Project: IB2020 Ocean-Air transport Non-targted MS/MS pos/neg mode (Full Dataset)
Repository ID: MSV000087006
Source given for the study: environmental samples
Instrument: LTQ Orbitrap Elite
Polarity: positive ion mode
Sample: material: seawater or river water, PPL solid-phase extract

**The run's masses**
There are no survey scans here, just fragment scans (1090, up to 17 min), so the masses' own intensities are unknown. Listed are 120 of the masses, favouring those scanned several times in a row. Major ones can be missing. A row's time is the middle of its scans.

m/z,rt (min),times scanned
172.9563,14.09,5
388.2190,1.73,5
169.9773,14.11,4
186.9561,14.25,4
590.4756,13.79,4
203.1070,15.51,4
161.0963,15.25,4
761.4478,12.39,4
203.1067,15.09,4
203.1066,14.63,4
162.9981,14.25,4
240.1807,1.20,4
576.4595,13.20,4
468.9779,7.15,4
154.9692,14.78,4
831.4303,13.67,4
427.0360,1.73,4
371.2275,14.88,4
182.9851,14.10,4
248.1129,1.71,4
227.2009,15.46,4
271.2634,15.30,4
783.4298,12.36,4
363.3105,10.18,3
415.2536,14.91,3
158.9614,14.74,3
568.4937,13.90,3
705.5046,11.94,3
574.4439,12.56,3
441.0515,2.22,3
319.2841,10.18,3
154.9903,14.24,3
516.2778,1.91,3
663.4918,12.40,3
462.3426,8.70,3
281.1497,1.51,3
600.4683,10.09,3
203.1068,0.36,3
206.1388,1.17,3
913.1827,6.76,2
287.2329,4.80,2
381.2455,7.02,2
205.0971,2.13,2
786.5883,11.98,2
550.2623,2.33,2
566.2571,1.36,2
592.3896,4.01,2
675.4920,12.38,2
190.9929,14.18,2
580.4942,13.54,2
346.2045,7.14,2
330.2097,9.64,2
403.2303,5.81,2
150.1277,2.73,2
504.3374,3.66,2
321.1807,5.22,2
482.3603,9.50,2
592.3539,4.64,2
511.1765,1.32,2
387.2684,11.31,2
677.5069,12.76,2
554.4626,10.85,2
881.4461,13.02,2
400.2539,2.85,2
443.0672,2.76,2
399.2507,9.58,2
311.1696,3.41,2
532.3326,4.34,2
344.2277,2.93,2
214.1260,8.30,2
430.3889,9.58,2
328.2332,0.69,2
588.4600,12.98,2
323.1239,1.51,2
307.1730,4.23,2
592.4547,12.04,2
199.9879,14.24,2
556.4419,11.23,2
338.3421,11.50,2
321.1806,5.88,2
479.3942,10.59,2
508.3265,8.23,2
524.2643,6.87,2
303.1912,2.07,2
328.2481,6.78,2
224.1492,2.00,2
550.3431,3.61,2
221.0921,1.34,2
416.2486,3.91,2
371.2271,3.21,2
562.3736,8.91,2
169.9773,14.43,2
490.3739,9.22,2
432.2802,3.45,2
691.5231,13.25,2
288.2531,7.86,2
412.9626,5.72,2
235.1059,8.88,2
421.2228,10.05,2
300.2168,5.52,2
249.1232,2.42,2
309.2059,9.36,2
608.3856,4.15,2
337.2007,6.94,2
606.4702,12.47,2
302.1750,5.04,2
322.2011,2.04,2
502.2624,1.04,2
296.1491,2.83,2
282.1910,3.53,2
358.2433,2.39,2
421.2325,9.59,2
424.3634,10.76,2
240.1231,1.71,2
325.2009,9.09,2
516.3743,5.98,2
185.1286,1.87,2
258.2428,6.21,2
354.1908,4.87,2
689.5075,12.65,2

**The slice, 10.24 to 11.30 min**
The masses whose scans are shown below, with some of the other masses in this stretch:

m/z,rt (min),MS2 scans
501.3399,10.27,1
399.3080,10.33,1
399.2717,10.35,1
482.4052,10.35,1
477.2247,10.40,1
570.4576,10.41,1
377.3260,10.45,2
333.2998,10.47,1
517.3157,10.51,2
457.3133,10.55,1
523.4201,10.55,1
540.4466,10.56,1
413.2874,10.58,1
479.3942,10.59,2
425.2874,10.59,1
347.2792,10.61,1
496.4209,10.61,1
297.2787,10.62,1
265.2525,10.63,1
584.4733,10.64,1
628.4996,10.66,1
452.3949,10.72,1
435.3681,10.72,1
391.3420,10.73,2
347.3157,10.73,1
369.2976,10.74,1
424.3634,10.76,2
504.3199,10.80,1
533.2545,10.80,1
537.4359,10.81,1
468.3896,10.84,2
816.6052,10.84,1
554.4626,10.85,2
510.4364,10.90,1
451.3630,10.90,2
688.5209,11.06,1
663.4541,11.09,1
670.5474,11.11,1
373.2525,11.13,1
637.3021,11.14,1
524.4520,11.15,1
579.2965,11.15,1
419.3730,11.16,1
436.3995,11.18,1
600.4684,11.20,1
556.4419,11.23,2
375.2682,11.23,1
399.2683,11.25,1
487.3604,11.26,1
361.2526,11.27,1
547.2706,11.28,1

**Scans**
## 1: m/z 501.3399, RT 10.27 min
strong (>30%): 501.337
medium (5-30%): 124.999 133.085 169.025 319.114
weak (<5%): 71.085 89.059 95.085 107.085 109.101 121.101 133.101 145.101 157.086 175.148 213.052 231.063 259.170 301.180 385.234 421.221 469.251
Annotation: Ion formula probably C25H50NaO8+. This scan alone may not settle the call.
Annotated peaks:
  71.085 = C5H11+
  89.059 = C4H9O2+
  95.085 = C7H11+
  107.085 = C8H11+
  109.101 = C8H13+
  121.101 = C9H13+
  133.085 = C6H13O3+
  133.101 = C10H13+
  145.101 = C11H13+
  157.086 = C8H13O3+
  175.148 = C13H19+
  501.337 = C25H50NaO8+ (precursor)
Possible structures for C25H50O8 [M+Na]+ (probability):
  CCCCCCCCCCCCCOCCOCCOCCOCCOCCOCC(=O)O 11%
  none of these 89%

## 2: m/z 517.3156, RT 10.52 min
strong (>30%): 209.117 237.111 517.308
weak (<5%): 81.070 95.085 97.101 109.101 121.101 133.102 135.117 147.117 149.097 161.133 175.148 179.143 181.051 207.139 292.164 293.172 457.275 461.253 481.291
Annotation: The ion is C30H45O7+.
Annotated peaks:
  95.085 = C7H11+
  109.101 = C8H13+
  209.117 = C12H17O3+
  237.111 = C13H17O4+
  517.308 = C30H45O7+ (precursor)

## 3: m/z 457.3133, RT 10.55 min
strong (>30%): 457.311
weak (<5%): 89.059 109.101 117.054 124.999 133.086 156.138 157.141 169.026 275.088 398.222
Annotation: The ion is C23H46NaO7+. Another ion of the same compound would help confirm this.

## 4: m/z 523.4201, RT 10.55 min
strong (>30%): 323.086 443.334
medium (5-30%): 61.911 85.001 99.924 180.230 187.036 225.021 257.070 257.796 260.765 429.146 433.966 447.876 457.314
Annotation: Ion formula probably C28H59O8+. This scan alone may not settle the call.

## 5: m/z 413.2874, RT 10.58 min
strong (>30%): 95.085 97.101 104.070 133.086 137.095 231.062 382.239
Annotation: The ion is C21H42NaO6+. Another ion of the same compound would help confirm this.

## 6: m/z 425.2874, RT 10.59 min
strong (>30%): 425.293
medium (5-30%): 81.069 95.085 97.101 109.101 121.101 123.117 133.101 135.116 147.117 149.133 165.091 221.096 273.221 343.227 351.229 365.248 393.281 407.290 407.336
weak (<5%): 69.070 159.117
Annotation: Fragments with one fitting formula: 165.091 C10H13O2+, 147.117 C11H15+, 135.116 C10H15+, 133.101 C10H13+, 123.117 C9H15+, 109.101 C8H13+, 97.101 C7H13+, 95.085 C7H11+, 81.069 C6H9+, 69.070 C5H9+.

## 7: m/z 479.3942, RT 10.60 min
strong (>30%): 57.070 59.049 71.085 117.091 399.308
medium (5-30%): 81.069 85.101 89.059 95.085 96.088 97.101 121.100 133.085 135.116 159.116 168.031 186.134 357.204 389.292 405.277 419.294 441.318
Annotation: Likely formula C26H54O7 ([M+H]+, ion C26H55O7+).
Annotated peaks:
  57.070 = C4H9+
  59.049 = C3H7O+
  71.085 = C5H11+
  81.069 = C6H9+
  85.101 = C6H13+
  95.085 = C7H11+
  97.101 = C7H13+
  117.091 = C6H13O2+
  121.100 = C9H13+
  135.116 = C10H15+
  159.116 = C12H15+
  399.308 = C23H43O5+
Possible structures for C26H54O7 [M+H]+ (probability):
  3,6,9,12,15,18-Hexaoxadotriacontan-1-ol, CCCCCCCCCCCCCCOCCOCCOCCOCCOCCOCCO 43%
  CCCCCCCCCCCCOCC(C)OCC(C)OCCOCCOCCOCCO 5%
  CCCCCCCCCCCCCCC(O)COCCOCCOCCOCCOCCO 4%
  none of these 48%

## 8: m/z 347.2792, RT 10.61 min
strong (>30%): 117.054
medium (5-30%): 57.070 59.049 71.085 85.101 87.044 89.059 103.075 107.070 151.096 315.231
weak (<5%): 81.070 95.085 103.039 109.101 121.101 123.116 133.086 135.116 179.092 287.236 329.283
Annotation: Likely formula C19H38O5 ([M+H]+, ion C19H39O5+).
Annotated peaks:
  57.070 = C4H9+
  59.049 = C3H7O+
  71.085 = C5H11+
  85.101 = C6H13+
  87.044 = C4H7O2+
  103.075 = C5H11O2+
  107.070 = C4H11O3+
  117.054 = C5H9O3+
  151.096 = C6H15O4+
Possible structures for C19H38O5 [M+H]+ (probability):
  methyl 2-[2-(2-dodecoxyethoxy)ethoxy]acetate, CCCCCCCCCCCCOCCOCCOCC(=O)OC 39%
  dodecyl 2-[2-(2-methoxyethoxy)ethoxy]acetate, CCCCCCCCCCCCOC(=O)COCCOCCOC 4%
  none of these 57%

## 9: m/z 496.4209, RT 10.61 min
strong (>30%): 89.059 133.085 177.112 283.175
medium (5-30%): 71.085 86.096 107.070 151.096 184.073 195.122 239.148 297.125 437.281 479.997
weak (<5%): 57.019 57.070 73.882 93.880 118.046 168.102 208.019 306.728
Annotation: Likely formula C26H54O7 ([M+NH4]+, ion C26H58NO7+).
Annotated peaks:
  57.070 = C4H9+
  71.085 = C5H11+
  107.070 = C4H11O3+
  151.096 = C6H15O4+
  195.122 = C8H19O5+
  239.148 = C10H23O6+
  283.175 = C12H27O7+

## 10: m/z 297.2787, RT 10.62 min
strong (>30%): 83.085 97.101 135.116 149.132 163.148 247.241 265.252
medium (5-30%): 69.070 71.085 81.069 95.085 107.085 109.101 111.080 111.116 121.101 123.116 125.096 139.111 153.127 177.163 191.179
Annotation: Likely formula C19H36O2 ([M+H]+, ion C19H37O2+). Class: Fatty Acyls.
Annotated peaks:
  69.070 = C5H9+
  71.085 = C5H11+
  81.069 = C6H9+
  83.085 = C6H11+
  95.085 = C7H11+
  97.101 = C7H13+
  107.085 = C8H11+
  109.101 = C8H13+
  111.080 = C7H11O+
  111.116 = C8H15+
  121.101 = C9H13+
  123.116 = C9H15+
  125.096 = C8H13O+
  135.116 = C10H15+
  139.111 = C9H15O+
  149.132 = C11H17+
  153.127 = C10H17O+
  163.148 = C12H19+
  247.241 = C18H31+
  265.252 = C18H33O+

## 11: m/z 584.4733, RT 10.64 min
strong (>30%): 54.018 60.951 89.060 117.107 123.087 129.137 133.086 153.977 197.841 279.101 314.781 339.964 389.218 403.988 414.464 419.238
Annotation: [M+NH4]+ of C30H62O9; a weak lead is CCCCCCCCCCCCCCOCCOCCOCCOCCOCCOCCOCCOCCO or something close to it.

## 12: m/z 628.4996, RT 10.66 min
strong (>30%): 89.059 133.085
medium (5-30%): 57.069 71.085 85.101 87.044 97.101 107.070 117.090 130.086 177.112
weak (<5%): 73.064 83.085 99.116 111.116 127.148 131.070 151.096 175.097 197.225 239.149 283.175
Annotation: The ion is C32H70NO10+. Class: Organooxygen compounds.
Annotated peaks:
  57.069 = C4H9+
  71.085 = C5H11+
  73.064 = C4H9O+
  85.101 = C6H13+
  87.044 = C4H7O2+
  89.059 = C4H9O2+
  97.101 = C7H13+
  107.070 = C4H11O3+
  117.090 = C6H13O2+
  133.085 = C6H13O3+
  177.112 = C8H17O4+

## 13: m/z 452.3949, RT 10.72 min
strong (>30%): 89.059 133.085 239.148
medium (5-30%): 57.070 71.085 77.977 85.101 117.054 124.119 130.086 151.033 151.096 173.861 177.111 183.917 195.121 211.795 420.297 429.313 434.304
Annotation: [M+NH4]+ of C24H50O6; probably CCCCCCCCCCCCCCOCCOCCOCCOCCOCCO or a near isomer. Class: Organooxygen compounds.
Annotated peaks:
  57.070 = C4H9+
  71.085 = C5H11+
  85.101 = C6H13+
  117.054 = C5H9O3+
  151.096 = C6H15O4+
  239.148 = C10H23O6+

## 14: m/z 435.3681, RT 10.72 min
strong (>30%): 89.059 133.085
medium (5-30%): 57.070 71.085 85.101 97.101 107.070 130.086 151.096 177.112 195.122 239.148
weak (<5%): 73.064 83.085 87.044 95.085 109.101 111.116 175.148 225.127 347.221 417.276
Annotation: Comes out with scan 13, and together they fit one molecule, C24H50O6, as [M+NH4]+ there and [M+H]+ here. [M+H]+ of C24H50O6; a weak lead is CCCCCCCCCCCCCCOCCOCCOCCOCCOCCO or something close to it. Class: Organooxygen compounds.
Annotated peaks:
  57.070 = C4H9+
  71.085 = C5H11+
  83.085 = C6H11+
  85.101 = C6H13+
  97.101 = C7H13+
  107.070 = C4H11O3+
  151.096 = C6H15O4+
  195.122 = C8H19O5+
  239.148 = C10H23O6+

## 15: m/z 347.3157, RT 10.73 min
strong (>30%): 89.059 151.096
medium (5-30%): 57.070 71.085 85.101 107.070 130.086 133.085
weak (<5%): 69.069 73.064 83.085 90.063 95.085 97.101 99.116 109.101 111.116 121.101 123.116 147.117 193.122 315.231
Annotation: [M+H]+ of C20H42O4; probably 2-[2-(2-tetradecoxyethoxy)ethoxy]ethanol, CCCCCCCCCCCCCCOCCOCCOCCO or a near isomer. Class: Organooxygen compounds.
Annotated peaks:
  57.070 = C4H9+
  71.085 = C5H11+
  85.101 = C6H13+
  107.070 = C4H11O3+
  151.096 = C6H15O4+

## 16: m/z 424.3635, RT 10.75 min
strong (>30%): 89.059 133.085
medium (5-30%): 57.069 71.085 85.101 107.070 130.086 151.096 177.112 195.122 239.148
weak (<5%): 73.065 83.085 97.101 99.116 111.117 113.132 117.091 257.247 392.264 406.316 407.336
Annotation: [M+NH4]+ of C22H46O6; probably Laureth-5, CCCCCCCCCCCCOCCOCCOCCOCCOCCO or a near isomer. Class: Organooxygen compounds.
Annotated peaks:
  57.069 = C4H9+
  71.085 = C5H11+
  85.101 = C6H13+
  107.070 = C4H11O3+
  151.096 = C6H15O4+
  195.122 = C8H19O5+
  239.148 = C10H23O6+
  407.336 = C22H47O6+

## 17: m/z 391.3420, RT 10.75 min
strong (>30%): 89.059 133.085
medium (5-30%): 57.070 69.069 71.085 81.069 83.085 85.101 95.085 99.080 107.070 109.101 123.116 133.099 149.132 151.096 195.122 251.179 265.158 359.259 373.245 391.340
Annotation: Likely formula C22H46O5 ([M+H]+, ion C22H47O5+). This scan alone may not settle the call.
Annotated peaks:
  57.070 = C4H9+
  69.069 = C5H9+
  71.085 = C5H11+
  81.069 = C6H9+
  83.085 = C6H11+
  85.101 = C6H13+
  95.085 = C7H11+
  99.080 = C6H11O+
  107.070 = C4H11O3+
  109.101 = C8H13+
  123.116 = C9H15+
  149.132 = C11H17+
  151.096 = C6H15O4+
  195.122 = C8H19O5+
  391.340 = C22H47O5+ (precursor)
Possible structures for C22H46O5 [M+H]+ (probability):
  2-[2-[2-(2-tetradecoxyethoxy)ethoxy]ethoxy]ethanol, CCCCCCCCCCCCCCOCCOCCOCCOCCO 35%
  none of these 65%

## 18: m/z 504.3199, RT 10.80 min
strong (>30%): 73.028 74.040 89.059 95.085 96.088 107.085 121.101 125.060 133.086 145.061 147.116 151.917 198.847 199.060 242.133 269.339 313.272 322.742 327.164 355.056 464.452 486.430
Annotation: Likely siloxane background ion. This scan alone may not settle the call.

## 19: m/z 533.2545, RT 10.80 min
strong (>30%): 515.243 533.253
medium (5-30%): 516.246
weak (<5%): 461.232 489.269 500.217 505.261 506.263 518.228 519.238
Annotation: Ion formula probably C33H33N4O3+.
Annotated peaks:
  515.243 = C33H31N4O2+
  533.253 = C33H33N4O3+ (precursor)

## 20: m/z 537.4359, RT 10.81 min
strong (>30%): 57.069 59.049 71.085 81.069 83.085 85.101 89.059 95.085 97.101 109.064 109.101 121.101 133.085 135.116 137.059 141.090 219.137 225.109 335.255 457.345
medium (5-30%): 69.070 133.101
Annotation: Likely formula C29H60O8 ([M+H]+, ion C29H61O8+). Class: Organooxygen compounds. This scan alone may not settle the call.
Annotated peaks:
  57.069 = C4H9+
  59.049 = C3H7O+
  69.070 = C5H9+
  71.085 = C5H11+
  81.069 = C6H9+
  83.085 = C6H11+
  85.101 = C6H13+
  95.085 = C7H11+
  97.101 = C7H13+
  109.064 = C7H9O+
  109.101 = C8H13+
  121.101 = C9H13+
  133.101 = C10H13+
  135.116 = C10H15+
  137.059 = C8H9O2+
  141.090 = C8H13O2+
  219.137 = C14H19O2+
Possible structures for C29H60O8 [M+H]+ (probability):
  CCCCCCCCOCC(C)OCC(C)OCC(C)OCC(C)OCC(C)OCC(C)OCC(C)O (in silico) 10%
  none of these 90%

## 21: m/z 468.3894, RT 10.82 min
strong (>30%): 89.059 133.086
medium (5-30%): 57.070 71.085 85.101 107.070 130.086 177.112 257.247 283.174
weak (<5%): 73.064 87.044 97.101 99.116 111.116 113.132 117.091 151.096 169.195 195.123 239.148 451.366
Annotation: [M+NH4]+ of C24H50O7; a weak lead is Hexaethylene glycol monododecyl ether, CCCCCCCCCCCCOCCOCCOCCOCCOCCOCCO or something close to it. Class: Organooxygen compounds.
Annotated peaks:
  57.070 = C4H9+
  71.085 = C5H11+
  85.101 = C6H13+
  97.101 = C7H13+
  107.070 = C4H11O3+
  117.091 = C6H13O2+
  195.123 = C8H19O5+
  239.148 = C10H23O6+
  257.247 = C16H33O2+
  283.174 = C12H27O7+

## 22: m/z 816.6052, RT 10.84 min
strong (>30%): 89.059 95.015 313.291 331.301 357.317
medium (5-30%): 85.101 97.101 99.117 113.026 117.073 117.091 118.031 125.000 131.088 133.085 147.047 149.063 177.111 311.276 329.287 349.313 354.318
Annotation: Fragments with one fitting formula: 133.085 C6H13O3+, 117.091 C6H13O2+, 99.117 C7H15+, 97.101 C7H13+, 89.059 C4H9O2+, 85.101 C6H13+. Often a marker: 133.085 (polyethylene glycol unit), 89.059 (polyethylene glycol unit); isomers are possible.

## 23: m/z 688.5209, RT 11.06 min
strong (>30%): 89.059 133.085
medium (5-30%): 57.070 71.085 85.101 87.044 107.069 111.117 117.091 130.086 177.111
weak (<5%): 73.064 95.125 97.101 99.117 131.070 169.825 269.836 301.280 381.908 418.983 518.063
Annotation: [M+NH4]+ of C34H70O12; a weak lead is CCCCCCCCCCCCOCCOCCOCCOCCOCCOCCOCCOCCOCCOCCOCCO or something close to it. Class: Organooxygen compounds.
Annotated peaks:
  57.070 = C4H9+
  71.085 = C5H11+
  73.064 = C4H9O+
  85.101 = C6H13+
  87.044 = C4H7O2+
  89.059 = C4H9O2+
  97.101 = C7H13+
  107.069 = C4H11O3+
  111.117 = C8H15+
  117.091 = C6H13O2+
  133.085 = C6H13O3+
  177.111 = C8H17O4+

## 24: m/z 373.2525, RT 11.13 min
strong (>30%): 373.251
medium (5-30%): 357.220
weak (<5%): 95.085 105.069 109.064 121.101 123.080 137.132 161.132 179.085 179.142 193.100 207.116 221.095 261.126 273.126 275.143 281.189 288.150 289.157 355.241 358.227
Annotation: Formula only (level 4): ion C27H33O+; adduct uncertain.
Annotated peaks:
  95.085 = C7H11+
  105.069 = C8H9+
  109.064 = C7H9O+
  121.101 = C9H13+
  123.080 = C8H11O+
  137.132 = C10H17+
  161.132 = C12H17+
  179.085 = C14H11+
  179.142 = C12H19O+
  193.100 = C15H13+
  207.116 = C16H15+
  221.095 = C16H13O+
  261.126 = C19H17O+
  273.126 = C20H17O+
  281.189 = C20H25O+
  288.150 = C21H20O+•
  289.157 = C21H21O+
  355.241 = C27H31+
  357.220 = C26H29O+
  358.227 = C26H30O+•
  373.251 = C27H33O+ (precursor)

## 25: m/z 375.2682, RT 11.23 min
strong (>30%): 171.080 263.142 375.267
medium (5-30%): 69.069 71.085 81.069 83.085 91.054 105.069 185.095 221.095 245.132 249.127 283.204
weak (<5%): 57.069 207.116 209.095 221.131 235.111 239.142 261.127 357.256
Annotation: Ion formula probably C27H35O+.
Annotated peaks:
  57.069 = C4H9+
  69.069 = C5H9+
  71.085 = C5H11+
  81.069 = C6H9+
  83.085 = C6H11+
  91.054 = C7H7+
  105.069 = C8H9+
  171.080 = C12H11O+
  185.095 = C13H13O+
  207.116 = C16H15+
  209.095 = C15H13O+
  221.095 = C16H13O+
  221.131 = C17H17+
  235.111 = C17H15O+
  239.142 = C17H19O+
  245.132 = C19H17+
  249.127 = C18H17O+
  261.127 = C19H17O+
  263.142 = C19H19O+
  283.204 = C20H27O+
  357.256 = C27H33+
  375.267 = C27H35O+ (precursor)

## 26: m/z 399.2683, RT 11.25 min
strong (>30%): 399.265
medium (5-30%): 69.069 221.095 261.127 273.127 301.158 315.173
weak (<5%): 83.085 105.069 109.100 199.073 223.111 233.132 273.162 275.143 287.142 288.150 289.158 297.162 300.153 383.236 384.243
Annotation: Formula only (level 4): ion C29H35O+; adduct uncertain.
Annotated peaks:
  69.069 = C5H9+
  83.085 = C6H11+
  105.069 = C8H9+
  109.100 = C8H13+
  221.095 = C16H13O+
  223.111 = C16H15O+
  233.132 = C18H17+
  261.127 = C19H17O+
  273.127 = C20H17O+
  273.162 = C21H21+
  275.143 = C20H19O+
  287.142 = C21H19O+
  288.150 = C21H20O+•
  289.158 = C21H21O+
  297.162 = C23H21+
  301.158 = C22H21O+
  315.173 = C23H23O+
  383.236 = C28H31O+
  384.243 = C28H32O+•
  399.265 = C29H35O+ (precursor)

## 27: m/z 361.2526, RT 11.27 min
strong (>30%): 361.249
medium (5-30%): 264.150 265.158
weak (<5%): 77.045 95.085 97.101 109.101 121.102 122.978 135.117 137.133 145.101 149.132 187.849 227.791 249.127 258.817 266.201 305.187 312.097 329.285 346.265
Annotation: Candidate ion formulas, none certain: C26H33O+, score 0.70. If C26H33O+: assigned ions: 265.158 C19H21O+, 249.127 C18H17O+, 149.132 C11H17+, 145.101 C11H13+, 137.133 C10H17+, 135.117 C10H15+, 109.101 C8H13+, 97.101 C7H13+, 95.085 C7H11+.

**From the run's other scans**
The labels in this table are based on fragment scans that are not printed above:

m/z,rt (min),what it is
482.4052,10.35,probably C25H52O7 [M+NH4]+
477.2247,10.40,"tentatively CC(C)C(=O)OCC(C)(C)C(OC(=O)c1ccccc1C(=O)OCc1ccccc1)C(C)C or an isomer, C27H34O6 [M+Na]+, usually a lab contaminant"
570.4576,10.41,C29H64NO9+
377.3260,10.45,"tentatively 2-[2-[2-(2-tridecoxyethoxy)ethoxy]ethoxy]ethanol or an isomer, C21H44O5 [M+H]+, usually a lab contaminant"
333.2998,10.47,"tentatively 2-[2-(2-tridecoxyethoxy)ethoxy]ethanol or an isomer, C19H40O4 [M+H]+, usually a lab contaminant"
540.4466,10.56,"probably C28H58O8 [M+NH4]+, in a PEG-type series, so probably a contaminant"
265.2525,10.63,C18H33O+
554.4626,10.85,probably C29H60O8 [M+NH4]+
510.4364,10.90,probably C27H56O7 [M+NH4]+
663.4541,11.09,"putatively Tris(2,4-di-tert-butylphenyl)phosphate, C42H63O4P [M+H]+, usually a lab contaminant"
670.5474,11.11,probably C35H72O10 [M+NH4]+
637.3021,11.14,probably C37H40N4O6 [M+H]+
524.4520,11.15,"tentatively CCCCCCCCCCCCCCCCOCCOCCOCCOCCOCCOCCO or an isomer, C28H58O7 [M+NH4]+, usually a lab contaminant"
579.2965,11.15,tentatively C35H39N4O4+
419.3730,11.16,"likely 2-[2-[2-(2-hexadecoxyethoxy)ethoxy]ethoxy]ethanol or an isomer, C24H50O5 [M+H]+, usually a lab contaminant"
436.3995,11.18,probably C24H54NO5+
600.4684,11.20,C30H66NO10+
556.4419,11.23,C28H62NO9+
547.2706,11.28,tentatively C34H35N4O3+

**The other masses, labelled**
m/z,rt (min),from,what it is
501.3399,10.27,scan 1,tentatively C25H50NaO8+
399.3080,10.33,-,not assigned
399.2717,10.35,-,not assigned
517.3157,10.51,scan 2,C30H45O7+
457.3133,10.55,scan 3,probably C23H46NaO7+
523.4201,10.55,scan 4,"tentatively C28H59O8+, in a PEG-type series, so probably a contaminant"
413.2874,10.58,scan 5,probably C21H42NaO6+
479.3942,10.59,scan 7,"probably C26H54O7 [M+H]+, in a PEG-type series, so probably a contaminant"
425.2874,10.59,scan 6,not assigned
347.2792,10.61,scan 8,probably C19H38O5 [M+H]+
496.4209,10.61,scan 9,"probably C26H54O7 [M+NH4]+, in a PEG-type series, so probably a contaminant"
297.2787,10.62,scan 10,probably C19H36O2 [M+H]+
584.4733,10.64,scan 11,"tentatively CCCCCCCCCCCCCCOCCOCCOCCOCCOCCOCCOCCOCCO or an isomer, C30H62O9 [M+NH4]+, usually a lab contaminant"
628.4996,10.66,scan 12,"C32H70NO10+, in a PEG-type series, so probably a contaminant"
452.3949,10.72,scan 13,"likely CCCCCCCCCCCCCCOCCOCCOCCOCCOCCO or an isomer, C24H50O6 [M+NH4]+, usually a lab contaminant"
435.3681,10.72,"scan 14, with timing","probably [M+H]+ of the molecule that gives 452.3949 (likely CCCCCCCCCCCCCCOCCOCCOCCOCCOCCO or an isomer), usually a lab contaminant"
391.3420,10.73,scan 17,"probably C22H46O5 [M+H]+, in a PEG-type series, so probably a contaminant"
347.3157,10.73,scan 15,"likely 2-[2-(2-tetradecoxyethoxy)ethoxy]ethanol or an isomer, C20H42O4 [M+H]+, usually a lab contaminant"
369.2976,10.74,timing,"probably [M+Na]+ of the molecule that gives 347.3157 (likely 2-[2-(2-tetradecoxyethoxy)ethoxy]ethanol or an isomer), usually a lab contaminant"
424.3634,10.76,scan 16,"likely Laureth-5 or an isomer, C22H46O6 [M+NH4]+, usually a lab contaminant"
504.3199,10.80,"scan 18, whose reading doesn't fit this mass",not assigned
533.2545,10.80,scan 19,tentatively C33H33N4O3+
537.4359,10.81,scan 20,probably C29H60O8 [M+H]+
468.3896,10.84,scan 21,"tentatively Hexaethylene glycol monododecyl ether or an isomer, C24H50O7 [M+NH4]+, usually a lab contaminant"
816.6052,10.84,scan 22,not assigned
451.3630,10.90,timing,"probably [M+H]+ of the molecule that gives 468.3896 (tentatively Hexaethylene glycol monododecyl ether or an isomer), usually a lab contaminant"
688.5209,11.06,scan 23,"tentatively CCCCCCCCCCCCOCCOCCOCCOCCOCCOCCOCCOCCOCCOCCOCCO or an isomer, C34H70O12 [M+NH4]+, usually a lab contaminant"
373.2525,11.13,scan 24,C27H33O+
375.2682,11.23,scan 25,tentatively C27H35O+
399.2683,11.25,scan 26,C29H35O+
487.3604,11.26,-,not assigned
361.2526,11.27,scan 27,not assigned

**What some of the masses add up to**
- At 10.72 min, 2 masses probably come from one molecule, likely CCCCCCCCCCCCCCOCCOCCOCCOCCOCCO or an isomer (C24H50O6), usually a lab contaminant: 452.3949 [M+NH4]+ and 435.3681 [M+H]+.
- At 10.73 min, 2 masses probably come from one molecule, likely 2-[2-(2-tetradecoxyethoxy)ethoxy]ethanol or an isomer (C20H42O4), usually a lab contaminant: 347.3157 [M+H]+ and 369.2976 [M+Na]+.
- At 10.84 min, 2 masses probably come from one molecule, tentatively Hexaethylene glycol monododecyl ether or an isomer (C24H50O7), usually a lab contaminant: 468.3896 [M+NH4]+ and 451.3630 [M+H]+.